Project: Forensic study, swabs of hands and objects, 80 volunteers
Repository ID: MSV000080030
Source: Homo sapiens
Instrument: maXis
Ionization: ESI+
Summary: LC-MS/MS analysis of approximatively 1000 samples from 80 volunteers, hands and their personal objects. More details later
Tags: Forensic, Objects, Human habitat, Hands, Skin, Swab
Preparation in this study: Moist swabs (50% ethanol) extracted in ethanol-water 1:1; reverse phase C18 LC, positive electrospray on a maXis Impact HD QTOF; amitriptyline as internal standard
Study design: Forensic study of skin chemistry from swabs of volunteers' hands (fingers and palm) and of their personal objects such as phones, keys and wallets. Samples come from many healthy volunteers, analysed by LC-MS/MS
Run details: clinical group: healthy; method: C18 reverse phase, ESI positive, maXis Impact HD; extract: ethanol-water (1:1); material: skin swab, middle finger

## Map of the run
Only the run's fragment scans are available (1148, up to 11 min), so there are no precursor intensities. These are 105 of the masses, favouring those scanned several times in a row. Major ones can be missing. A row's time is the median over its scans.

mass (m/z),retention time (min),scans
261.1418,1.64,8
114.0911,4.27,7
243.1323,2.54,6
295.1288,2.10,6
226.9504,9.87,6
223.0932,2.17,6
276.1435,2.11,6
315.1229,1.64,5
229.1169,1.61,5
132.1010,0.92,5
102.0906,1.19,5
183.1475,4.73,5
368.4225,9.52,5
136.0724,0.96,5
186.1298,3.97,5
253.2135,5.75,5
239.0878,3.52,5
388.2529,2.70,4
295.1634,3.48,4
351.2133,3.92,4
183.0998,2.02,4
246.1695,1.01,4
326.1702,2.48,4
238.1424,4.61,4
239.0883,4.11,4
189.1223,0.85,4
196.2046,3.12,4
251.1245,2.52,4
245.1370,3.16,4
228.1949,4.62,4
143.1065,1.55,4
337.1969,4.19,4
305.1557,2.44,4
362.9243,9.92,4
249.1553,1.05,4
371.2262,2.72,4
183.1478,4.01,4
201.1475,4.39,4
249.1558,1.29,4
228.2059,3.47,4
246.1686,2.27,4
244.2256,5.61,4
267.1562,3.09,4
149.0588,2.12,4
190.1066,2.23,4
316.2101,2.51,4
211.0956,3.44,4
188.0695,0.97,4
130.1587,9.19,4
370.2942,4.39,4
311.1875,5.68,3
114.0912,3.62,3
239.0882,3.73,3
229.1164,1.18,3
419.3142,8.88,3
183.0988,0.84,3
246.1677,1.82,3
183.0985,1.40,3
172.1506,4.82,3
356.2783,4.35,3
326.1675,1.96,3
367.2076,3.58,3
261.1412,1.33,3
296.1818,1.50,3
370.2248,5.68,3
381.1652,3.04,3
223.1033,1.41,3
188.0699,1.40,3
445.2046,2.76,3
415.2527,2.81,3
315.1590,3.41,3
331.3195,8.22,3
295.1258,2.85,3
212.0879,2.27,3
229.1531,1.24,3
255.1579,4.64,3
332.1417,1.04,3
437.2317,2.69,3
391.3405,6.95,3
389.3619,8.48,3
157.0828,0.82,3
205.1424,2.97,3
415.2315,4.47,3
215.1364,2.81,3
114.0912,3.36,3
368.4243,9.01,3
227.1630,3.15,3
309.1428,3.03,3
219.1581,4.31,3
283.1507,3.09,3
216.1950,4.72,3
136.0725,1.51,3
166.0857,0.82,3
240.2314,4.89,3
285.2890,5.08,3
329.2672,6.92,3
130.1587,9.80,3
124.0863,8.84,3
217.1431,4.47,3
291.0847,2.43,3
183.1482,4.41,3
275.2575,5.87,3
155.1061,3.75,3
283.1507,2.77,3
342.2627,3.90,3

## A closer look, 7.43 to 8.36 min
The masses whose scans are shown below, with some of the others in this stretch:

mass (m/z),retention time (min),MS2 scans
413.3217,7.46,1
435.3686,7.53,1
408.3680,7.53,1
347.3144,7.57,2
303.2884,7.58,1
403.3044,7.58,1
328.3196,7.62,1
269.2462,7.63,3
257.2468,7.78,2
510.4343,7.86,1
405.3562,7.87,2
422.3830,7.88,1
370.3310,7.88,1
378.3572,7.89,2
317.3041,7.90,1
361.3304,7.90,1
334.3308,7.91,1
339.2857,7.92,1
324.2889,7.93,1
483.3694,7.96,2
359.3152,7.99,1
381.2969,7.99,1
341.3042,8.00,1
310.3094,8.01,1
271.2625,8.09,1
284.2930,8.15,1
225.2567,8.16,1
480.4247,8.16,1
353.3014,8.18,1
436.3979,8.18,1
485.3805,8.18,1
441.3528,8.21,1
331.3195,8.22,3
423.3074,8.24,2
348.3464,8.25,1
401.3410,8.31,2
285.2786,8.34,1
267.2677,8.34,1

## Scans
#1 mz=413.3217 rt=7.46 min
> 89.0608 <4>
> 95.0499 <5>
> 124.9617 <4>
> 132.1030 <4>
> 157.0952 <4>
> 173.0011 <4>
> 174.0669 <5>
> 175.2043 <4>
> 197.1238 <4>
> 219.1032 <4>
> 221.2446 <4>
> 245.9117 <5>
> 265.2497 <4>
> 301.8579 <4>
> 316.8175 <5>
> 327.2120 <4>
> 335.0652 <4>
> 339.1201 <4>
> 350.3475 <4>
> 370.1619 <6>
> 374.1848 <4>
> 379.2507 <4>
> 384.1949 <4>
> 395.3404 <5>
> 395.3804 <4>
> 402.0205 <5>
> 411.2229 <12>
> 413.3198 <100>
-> Tentative composition C22H46NaO5+. Another ion of the same compound would help confirm this.

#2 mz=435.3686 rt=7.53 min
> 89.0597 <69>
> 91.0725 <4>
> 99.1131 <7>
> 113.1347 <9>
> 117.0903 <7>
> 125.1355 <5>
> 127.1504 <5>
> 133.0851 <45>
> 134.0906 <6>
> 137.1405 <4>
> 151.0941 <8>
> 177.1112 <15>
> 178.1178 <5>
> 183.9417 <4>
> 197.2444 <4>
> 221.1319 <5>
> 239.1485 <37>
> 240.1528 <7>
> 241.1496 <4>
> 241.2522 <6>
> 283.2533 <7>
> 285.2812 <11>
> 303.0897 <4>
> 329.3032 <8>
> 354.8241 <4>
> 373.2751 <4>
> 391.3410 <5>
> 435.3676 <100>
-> Ion C24H51O6+, likely [M+H]+ of C24H50O6; structure open.
Peak assignments: 435.3676: C24H51O6+ (precursor); 391.3410: C22H47O5+ (loss of C2H4O); 329.3032: C20H41O3+ (loss of C4H10O3); 241.2522: C16H33O+ (loss of C8H18O5); 239.1485: C10H23O6+ (loss of C14H28); 117.0903: C6H13O2+
Candidates for C24H50O6 [M+H]+, with the chance of each: CCCCCCCCCCCCCCOCCOCCOCCOCCOCCO 47%; none of these 53%

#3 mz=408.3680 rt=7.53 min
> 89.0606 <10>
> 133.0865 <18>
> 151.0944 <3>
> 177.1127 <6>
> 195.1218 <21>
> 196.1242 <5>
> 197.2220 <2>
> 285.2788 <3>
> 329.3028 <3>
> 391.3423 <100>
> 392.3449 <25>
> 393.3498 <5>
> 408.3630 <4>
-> [M+NH4]+ of C22H46O5; a weak lead is 2-[2-[2-(2-tetradecoxyethoxy)ethoxy]ethoxy]ethanol, CCCCCCCCCCCCCCOCCOCCOCCOCCO or something close to it. Class: Organooxygen compounds.
Peak assignments: 408.3630: C22H50NO5+ (precursor); 391.3423: C22H47O5+ (loss of NH3); 195.1218: C8H19O5+

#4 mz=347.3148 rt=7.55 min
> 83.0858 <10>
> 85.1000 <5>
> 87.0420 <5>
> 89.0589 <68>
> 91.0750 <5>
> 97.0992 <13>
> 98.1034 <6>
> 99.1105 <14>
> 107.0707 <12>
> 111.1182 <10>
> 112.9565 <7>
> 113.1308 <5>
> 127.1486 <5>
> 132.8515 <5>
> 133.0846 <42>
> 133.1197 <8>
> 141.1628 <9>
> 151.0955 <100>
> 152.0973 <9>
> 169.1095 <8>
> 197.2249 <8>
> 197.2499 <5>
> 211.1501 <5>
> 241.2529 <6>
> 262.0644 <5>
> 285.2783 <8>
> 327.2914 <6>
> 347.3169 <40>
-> Ion C20H43O4+, likely [M+H]+ of C20H42O4; structure open.
Peak assignments: 347.3169: C20H43O4+ (precursor); 285.2783: C18H37O2+ (loss of C2H6O2); 241.2529: C16H33O+ (loss of C4H10O3); 197.2249: C14H29+ (loss of C6H14O4); 151.0955: C6H15O4+ (loss of C14H28); 141.1628: C10H21+; 127.1486: C9H19+; 107.0707: C4H11O3+; 91.0750: C4H11O2+; 85.1000: C6H13+; 83.0858: C6H11+
Candidates for C20H42O4 [M+H]+, with the chance of each: 2-[2-(2-tetradecoxyethoxy)ethoxy]ethanol, CCCCCCCCCCCCCCOCCOCCOCCO 53%; none of these 47%

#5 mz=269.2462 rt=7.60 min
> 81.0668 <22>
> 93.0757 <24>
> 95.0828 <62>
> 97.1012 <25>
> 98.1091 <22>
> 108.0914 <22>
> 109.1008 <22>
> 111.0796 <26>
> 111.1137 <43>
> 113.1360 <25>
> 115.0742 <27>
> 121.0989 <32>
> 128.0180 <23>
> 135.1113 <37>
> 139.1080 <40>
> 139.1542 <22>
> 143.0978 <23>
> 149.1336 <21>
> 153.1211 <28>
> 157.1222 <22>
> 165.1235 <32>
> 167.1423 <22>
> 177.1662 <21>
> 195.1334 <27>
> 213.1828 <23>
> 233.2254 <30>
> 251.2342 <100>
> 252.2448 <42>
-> The ion is C17H33O2+. Some main peaks are unassigned, so the spectrum may be mixed.

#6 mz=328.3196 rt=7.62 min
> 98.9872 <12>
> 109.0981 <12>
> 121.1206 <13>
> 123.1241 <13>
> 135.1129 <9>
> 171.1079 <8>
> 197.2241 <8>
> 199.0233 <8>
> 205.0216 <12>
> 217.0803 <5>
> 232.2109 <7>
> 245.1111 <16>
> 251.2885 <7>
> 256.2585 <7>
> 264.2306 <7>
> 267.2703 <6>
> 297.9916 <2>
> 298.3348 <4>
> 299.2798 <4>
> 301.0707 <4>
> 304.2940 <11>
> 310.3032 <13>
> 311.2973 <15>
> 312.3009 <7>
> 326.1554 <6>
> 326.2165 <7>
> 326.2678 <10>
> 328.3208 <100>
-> The ion is C20H42NO2+.

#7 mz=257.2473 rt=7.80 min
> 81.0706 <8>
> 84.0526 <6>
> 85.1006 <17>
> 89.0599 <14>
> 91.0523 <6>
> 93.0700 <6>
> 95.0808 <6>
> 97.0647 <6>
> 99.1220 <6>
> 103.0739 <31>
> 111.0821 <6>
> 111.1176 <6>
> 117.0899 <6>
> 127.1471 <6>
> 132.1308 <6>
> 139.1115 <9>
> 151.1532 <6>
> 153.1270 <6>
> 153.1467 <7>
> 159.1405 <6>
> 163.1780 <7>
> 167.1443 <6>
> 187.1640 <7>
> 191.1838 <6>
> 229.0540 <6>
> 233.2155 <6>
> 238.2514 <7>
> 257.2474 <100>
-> The ion is C16H33O2+.

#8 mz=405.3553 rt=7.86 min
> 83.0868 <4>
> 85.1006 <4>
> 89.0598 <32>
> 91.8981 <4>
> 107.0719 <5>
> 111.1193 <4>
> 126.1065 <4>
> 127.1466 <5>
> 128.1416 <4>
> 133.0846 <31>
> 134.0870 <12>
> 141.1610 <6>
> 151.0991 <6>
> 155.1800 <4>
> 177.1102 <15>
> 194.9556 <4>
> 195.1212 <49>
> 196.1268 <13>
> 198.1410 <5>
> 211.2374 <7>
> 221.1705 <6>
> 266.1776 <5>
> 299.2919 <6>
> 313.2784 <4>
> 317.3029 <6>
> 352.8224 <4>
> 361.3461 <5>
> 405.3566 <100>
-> Tentative composition C23H49O5+. Another ion of the same compound would help confirm this.
Peak assignments: 405.3566: C23H49O5+ (precursor); 317.3029: C19H41O3+ (loss of C4H8O2); 299.2919: C19H39O2+ (loss of C4H10O3); 195.1212: C8H19O5+; 155.1800: C11H23+; 127.1466: C9H19+; 85.1006: C6H13+

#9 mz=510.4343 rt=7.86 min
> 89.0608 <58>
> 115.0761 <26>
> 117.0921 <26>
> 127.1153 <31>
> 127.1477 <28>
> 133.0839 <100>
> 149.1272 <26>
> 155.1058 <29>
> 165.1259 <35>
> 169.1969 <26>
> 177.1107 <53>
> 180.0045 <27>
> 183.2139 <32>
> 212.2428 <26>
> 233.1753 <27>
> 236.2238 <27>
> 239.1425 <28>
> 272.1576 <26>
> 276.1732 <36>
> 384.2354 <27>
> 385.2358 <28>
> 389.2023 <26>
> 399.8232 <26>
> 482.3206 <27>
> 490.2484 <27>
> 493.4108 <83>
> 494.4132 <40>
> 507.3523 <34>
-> By mass alone: 149.1272 C6H17N2O2+, 127.1477 C9H19+, 115.0761 C6H11O2+.

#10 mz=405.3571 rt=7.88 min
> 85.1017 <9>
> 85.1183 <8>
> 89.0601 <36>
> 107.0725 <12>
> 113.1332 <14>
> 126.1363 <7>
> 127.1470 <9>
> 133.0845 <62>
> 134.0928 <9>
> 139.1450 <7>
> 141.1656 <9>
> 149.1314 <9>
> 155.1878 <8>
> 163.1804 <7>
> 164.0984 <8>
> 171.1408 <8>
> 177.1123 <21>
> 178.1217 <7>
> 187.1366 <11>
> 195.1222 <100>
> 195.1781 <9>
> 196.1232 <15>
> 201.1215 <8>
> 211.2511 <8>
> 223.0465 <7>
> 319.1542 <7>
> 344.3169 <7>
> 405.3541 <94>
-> Tentative composition C23H49O5+. Another ion of the same compound would help confirm this.
Peak assignments: 405.3541: C23H49O5+ (precursor); 195.1222: C8H19O5+; 149.1314: C11H17+; 127.1470: C9H19+; 113.1332: C8H17+; 85.1017: C6H13+

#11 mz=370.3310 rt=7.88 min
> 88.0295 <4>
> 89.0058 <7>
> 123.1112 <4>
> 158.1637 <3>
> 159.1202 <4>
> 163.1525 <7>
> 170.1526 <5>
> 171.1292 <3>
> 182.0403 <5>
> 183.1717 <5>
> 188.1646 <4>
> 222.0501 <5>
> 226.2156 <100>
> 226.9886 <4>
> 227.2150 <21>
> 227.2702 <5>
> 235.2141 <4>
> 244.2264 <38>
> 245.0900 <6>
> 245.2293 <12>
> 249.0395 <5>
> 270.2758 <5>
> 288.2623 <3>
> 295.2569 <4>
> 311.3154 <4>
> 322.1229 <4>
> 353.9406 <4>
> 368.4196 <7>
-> The ion is C22H44NO3+.
Peak assignments: 244.2264: C14H30NO2+ (loss of C8H14O); 226.2156: C14H28NO+ (loss of C8H16O2); 170.1526: C10H20NO+

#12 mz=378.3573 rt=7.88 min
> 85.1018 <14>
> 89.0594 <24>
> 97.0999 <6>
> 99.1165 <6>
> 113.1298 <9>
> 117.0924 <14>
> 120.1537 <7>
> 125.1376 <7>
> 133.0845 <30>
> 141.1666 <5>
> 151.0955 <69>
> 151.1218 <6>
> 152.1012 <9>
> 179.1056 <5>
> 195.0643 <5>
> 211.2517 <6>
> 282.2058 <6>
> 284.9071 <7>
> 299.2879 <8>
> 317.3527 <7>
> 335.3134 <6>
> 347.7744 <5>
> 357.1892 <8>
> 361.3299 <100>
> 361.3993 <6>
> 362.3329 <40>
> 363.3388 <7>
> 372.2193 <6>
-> Losses from the precursor: NH3 to 361.3299. By mass alone: 99.1165 C7H15+, 97.0999 C7H13+, 89.0594 C4H9O2+, 85.1018 C6H13+.

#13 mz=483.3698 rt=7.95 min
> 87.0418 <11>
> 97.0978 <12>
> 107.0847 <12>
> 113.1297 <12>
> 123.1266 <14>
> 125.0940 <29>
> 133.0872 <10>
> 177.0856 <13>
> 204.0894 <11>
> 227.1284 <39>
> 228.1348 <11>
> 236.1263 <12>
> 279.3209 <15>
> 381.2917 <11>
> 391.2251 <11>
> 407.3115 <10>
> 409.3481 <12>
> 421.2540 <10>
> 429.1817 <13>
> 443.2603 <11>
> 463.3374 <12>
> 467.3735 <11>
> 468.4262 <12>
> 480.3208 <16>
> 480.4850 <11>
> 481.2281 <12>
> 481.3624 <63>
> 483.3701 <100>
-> By mass alone: 107.0847 C8H11+.

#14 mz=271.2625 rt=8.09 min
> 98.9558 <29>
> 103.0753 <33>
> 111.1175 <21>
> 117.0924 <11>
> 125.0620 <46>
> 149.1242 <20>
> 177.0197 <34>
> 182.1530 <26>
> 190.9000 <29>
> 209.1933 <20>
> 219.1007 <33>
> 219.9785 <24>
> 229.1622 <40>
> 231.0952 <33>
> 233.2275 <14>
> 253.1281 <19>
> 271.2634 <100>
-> The ion is C17H35O2+. This scan alone may not settle the call. Some main peaks are unassigned, so the spectrum may be mixed.

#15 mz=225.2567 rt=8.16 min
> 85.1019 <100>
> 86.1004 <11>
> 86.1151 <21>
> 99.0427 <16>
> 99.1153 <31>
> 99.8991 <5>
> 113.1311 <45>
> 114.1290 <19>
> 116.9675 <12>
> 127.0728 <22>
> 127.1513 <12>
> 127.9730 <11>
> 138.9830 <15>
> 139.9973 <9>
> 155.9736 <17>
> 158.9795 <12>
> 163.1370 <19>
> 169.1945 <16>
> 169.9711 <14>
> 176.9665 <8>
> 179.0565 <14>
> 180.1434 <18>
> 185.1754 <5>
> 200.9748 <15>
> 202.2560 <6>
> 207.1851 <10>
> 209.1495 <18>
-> The ion is C16H33+. Some main peaks are unassigned, so the spectrum may be mixed.

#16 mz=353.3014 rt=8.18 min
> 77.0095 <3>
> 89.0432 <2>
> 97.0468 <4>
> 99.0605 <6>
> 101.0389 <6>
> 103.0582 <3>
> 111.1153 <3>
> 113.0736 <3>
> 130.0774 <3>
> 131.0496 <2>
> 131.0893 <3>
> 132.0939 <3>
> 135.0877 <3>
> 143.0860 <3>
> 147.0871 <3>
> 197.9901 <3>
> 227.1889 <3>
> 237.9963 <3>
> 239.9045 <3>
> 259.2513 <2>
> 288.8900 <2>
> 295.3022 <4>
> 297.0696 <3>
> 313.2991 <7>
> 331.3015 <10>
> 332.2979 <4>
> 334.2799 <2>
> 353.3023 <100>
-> Tentative composition C20H42NaO3+. Another ion of the same compound would help confirm this.

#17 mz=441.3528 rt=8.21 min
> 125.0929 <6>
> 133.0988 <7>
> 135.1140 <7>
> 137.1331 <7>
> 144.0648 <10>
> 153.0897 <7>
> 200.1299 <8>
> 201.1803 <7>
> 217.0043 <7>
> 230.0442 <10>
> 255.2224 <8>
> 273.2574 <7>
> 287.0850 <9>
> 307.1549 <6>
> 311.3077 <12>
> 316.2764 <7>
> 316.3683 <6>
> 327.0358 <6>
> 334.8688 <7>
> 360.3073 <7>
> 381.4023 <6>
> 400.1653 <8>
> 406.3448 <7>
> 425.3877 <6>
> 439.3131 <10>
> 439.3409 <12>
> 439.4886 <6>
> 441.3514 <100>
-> Tentative composition C24H50NaO5+. Another ion of the same compound would help confirm this.

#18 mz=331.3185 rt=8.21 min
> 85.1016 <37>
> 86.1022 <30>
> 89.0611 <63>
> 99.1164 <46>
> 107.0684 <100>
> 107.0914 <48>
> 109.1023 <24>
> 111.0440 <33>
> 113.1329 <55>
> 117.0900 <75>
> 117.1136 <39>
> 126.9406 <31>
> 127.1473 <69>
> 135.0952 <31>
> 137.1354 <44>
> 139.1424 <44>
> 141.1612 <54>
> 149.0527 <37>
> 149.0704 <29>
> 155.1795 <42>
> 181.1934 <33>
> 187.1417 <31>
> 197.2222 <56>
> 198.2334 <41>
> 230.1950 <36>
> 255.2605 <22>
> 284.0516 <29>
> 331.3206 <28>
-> Tentative composition C20H43O3+. This scan alone may not settle the call. Some main peaks are unassigned, so the spectrum may be mixed.

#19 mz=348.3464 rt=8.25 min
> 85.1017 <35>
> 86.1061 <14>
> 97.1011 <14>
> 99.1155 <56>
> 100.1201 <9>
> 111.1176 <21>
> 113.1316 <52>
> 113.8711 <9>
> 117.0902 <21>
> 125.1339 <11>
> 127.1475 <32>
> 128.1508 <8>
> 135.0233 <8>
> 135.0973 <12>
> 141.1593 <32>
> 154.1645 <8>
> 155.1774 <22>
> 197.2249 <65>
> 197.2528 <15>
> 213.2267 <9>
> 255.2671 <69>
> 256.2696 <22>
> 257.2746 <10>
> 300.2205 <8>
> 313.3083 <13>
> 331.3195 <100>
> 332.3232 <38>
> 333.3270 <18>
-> Ion C20H46NO3+, likely [M+NH4]+ of C20H42O3; structure open.
Peak assignments: 331.3195: C20H43O3+ (loss of NH3); 313.3083: C20H41O2+ (loss of H2O + NH3); 255.2671: C17H35O+; 127.1475: C9H19+; 117.0902: C6H13O2+; 113.1316: C8H17+; 111.1176: C8H15+; 99.1155: C7H15+; 97.1011: C7H13+; 85.1017: C6H13+

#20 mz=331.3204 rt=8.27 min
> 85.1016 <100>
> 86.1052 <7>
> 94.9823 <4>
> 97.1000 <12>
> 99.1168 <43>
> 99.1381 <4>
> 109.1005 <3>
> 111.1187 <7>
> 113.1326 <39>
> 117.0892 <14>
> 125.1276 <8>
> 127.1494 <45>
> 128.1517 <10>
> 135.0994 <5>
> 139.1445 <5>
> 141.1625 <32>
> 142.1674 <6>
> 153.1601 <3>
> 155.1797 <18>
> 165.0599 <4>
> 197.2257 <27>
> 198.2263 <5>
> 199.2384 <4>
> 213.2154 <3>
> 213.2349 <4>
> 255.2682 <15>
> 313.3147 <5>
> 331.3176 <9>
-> Comes out with scan 19, and the two masses fit one molecule, C20H42O3, as [M+NH4]+ there and [M+H]+ here. That would make the ion C20H43O3+.
Peak assignments: 331.3176: C20H43O3+ (precursor); 255.2682: C17H35O+ (loss of C3H8O2); 197.2257: C14H29+ (loss of C6H14O3); 155.1797: C11H23+ (loss of C9H20O3); 141.1625: C10H21+ (loss of C10H22O3); 113.1326: C8H17+; 99.1168: C7H15+; 97.1000: C7H13+; 85.1016: C6H13+

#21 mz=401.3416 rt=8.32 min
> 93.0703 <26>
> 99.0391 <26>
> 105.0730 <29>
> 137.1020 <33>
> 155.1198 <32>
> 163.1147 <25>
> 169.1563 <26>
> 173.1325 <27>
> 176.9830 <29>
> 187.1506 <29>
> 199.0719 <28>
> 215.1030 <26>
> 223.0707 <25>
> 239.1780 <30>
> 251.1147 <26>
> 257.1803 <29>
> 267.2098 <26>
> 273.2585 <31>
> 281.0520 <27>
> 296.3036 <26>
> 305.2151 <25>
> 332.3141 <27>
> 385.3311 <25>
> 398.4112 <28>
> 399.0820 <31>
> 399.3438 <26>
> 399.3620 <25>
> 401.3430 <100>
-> The ion is C27H45O2+. This scan alone may not settle the call. Some main peaks are unassigned, so the spectrum may be mixed.

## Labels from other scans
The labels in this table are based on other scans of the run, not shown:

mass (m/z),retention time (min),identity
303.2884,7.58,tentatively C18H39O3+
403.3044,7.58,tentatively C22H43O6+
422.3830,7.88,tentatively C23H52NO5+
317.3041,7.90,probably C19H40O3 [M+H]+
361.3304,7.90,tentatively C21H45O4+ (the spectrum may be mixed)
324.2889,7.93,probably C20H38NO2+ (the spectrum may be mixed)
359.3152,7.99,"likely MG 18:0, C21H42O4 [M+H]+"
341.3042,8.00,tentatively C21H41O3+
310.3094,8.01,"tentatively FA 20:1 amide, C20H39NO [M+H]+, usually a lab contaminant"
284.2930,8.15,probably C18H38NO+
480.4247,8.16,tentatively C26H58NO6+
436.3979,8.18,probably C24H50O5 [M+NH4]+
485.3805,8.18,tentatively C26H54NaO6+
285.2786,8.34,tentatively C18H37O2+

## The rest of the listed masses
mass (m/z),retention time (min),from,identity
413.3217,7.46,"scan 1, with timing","probably [M+Na]+ of the molecule that gives 408.3680 (C22H46O5), usually a lab contaminant"
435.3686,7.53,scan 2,probably C24H50O6 [M+H]+
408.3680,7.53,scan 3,"tentatively 2-[2-[2-(2-tetradecoxyethoxy)ethoxy]ethoxy]ethanol or an isomer, C22H46O5 [M+NH4]+, usually a lab contaminant"
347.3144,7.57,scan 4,probably C20H42O4 [M+H]+
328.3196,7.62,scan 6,probably C20H42NO2+
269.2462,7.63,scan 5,probably C17H33O2+ (the spectrum may be mixed)
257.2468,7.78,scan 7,probably C16H33O2+
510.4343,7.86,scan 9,unknown
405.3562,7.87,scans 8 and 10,tentatively C23H49O5+
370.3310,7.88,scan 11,C22H44NO3+
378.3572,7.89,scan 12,unknown
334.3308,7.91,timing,probably [M+NH4]+ of the molecule that gives 317.3041 (C19H40O3)
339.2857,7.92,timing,probably [M+Na]+ of the molecule that gives 317.3041 (C19H40O3)
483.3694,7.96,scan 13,unknown
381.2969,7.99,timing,probably [M+Na]+ of the molecule that gives 359.3152 (likely MG 18:0)
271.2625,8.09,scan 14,probably C17H35O2+ (the spectrum may be mixed)
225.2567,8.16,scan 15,probably C16H33+ (the spectrum may be mixed)
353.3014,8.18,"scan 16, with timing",probably [M+Na]+ of the molecule that gives 348.3464 (C20H42O3)
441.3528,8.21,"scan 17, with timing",probably [M+Na]+ of the molecule that gives 436.3979 (C24H50O5)
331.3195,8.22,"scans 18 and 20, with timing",probably [M+H]+ of the molecule that gives 348.3464 (C20H42O3)
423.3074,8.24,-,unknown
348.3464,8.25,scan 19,probably C20H42O3 [M+NH4]+
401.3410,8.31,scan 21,probably C27H45O2+ (the spectrum may be mixed)
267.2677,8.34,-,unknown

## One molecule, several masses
- At 7.53 min, 2 masses probably come from one molecule, tentatively 2-[2-[2-(2-tetradecoxyethoxy)ethoxy]ethoxy]ethanol or an isomer (C22H46O5), usually a lab contaminant: 408.3680 [M+NH4]+ and 413.3217 [M+Na]+.
- At 7.90 min, 3 masses probably come from one molecule, C19H40O3: 317.3041 [M+H]+, 339.2857 [M+Na]+ and 334.3308 [M+NH4]+.
- At 7.99 min, 2 masses probably come from one molecule, likely MG 18:0 (C21H42O4): 359.3152 [M+H]+ and 381.2969 [M+Na]+.
- At 8.18 min, 2 masses probably come from one molecule, C24H50O5: 436.3979 [M+NH4]+ and 441.3528 [M+Na]+.
- At 8.25 min, 3 masses probably come from one molecule, C20H42O3: 348.3464 [M+NH4]+, 331.3195 [M+H]+ and 353.3014 [M+Na]+.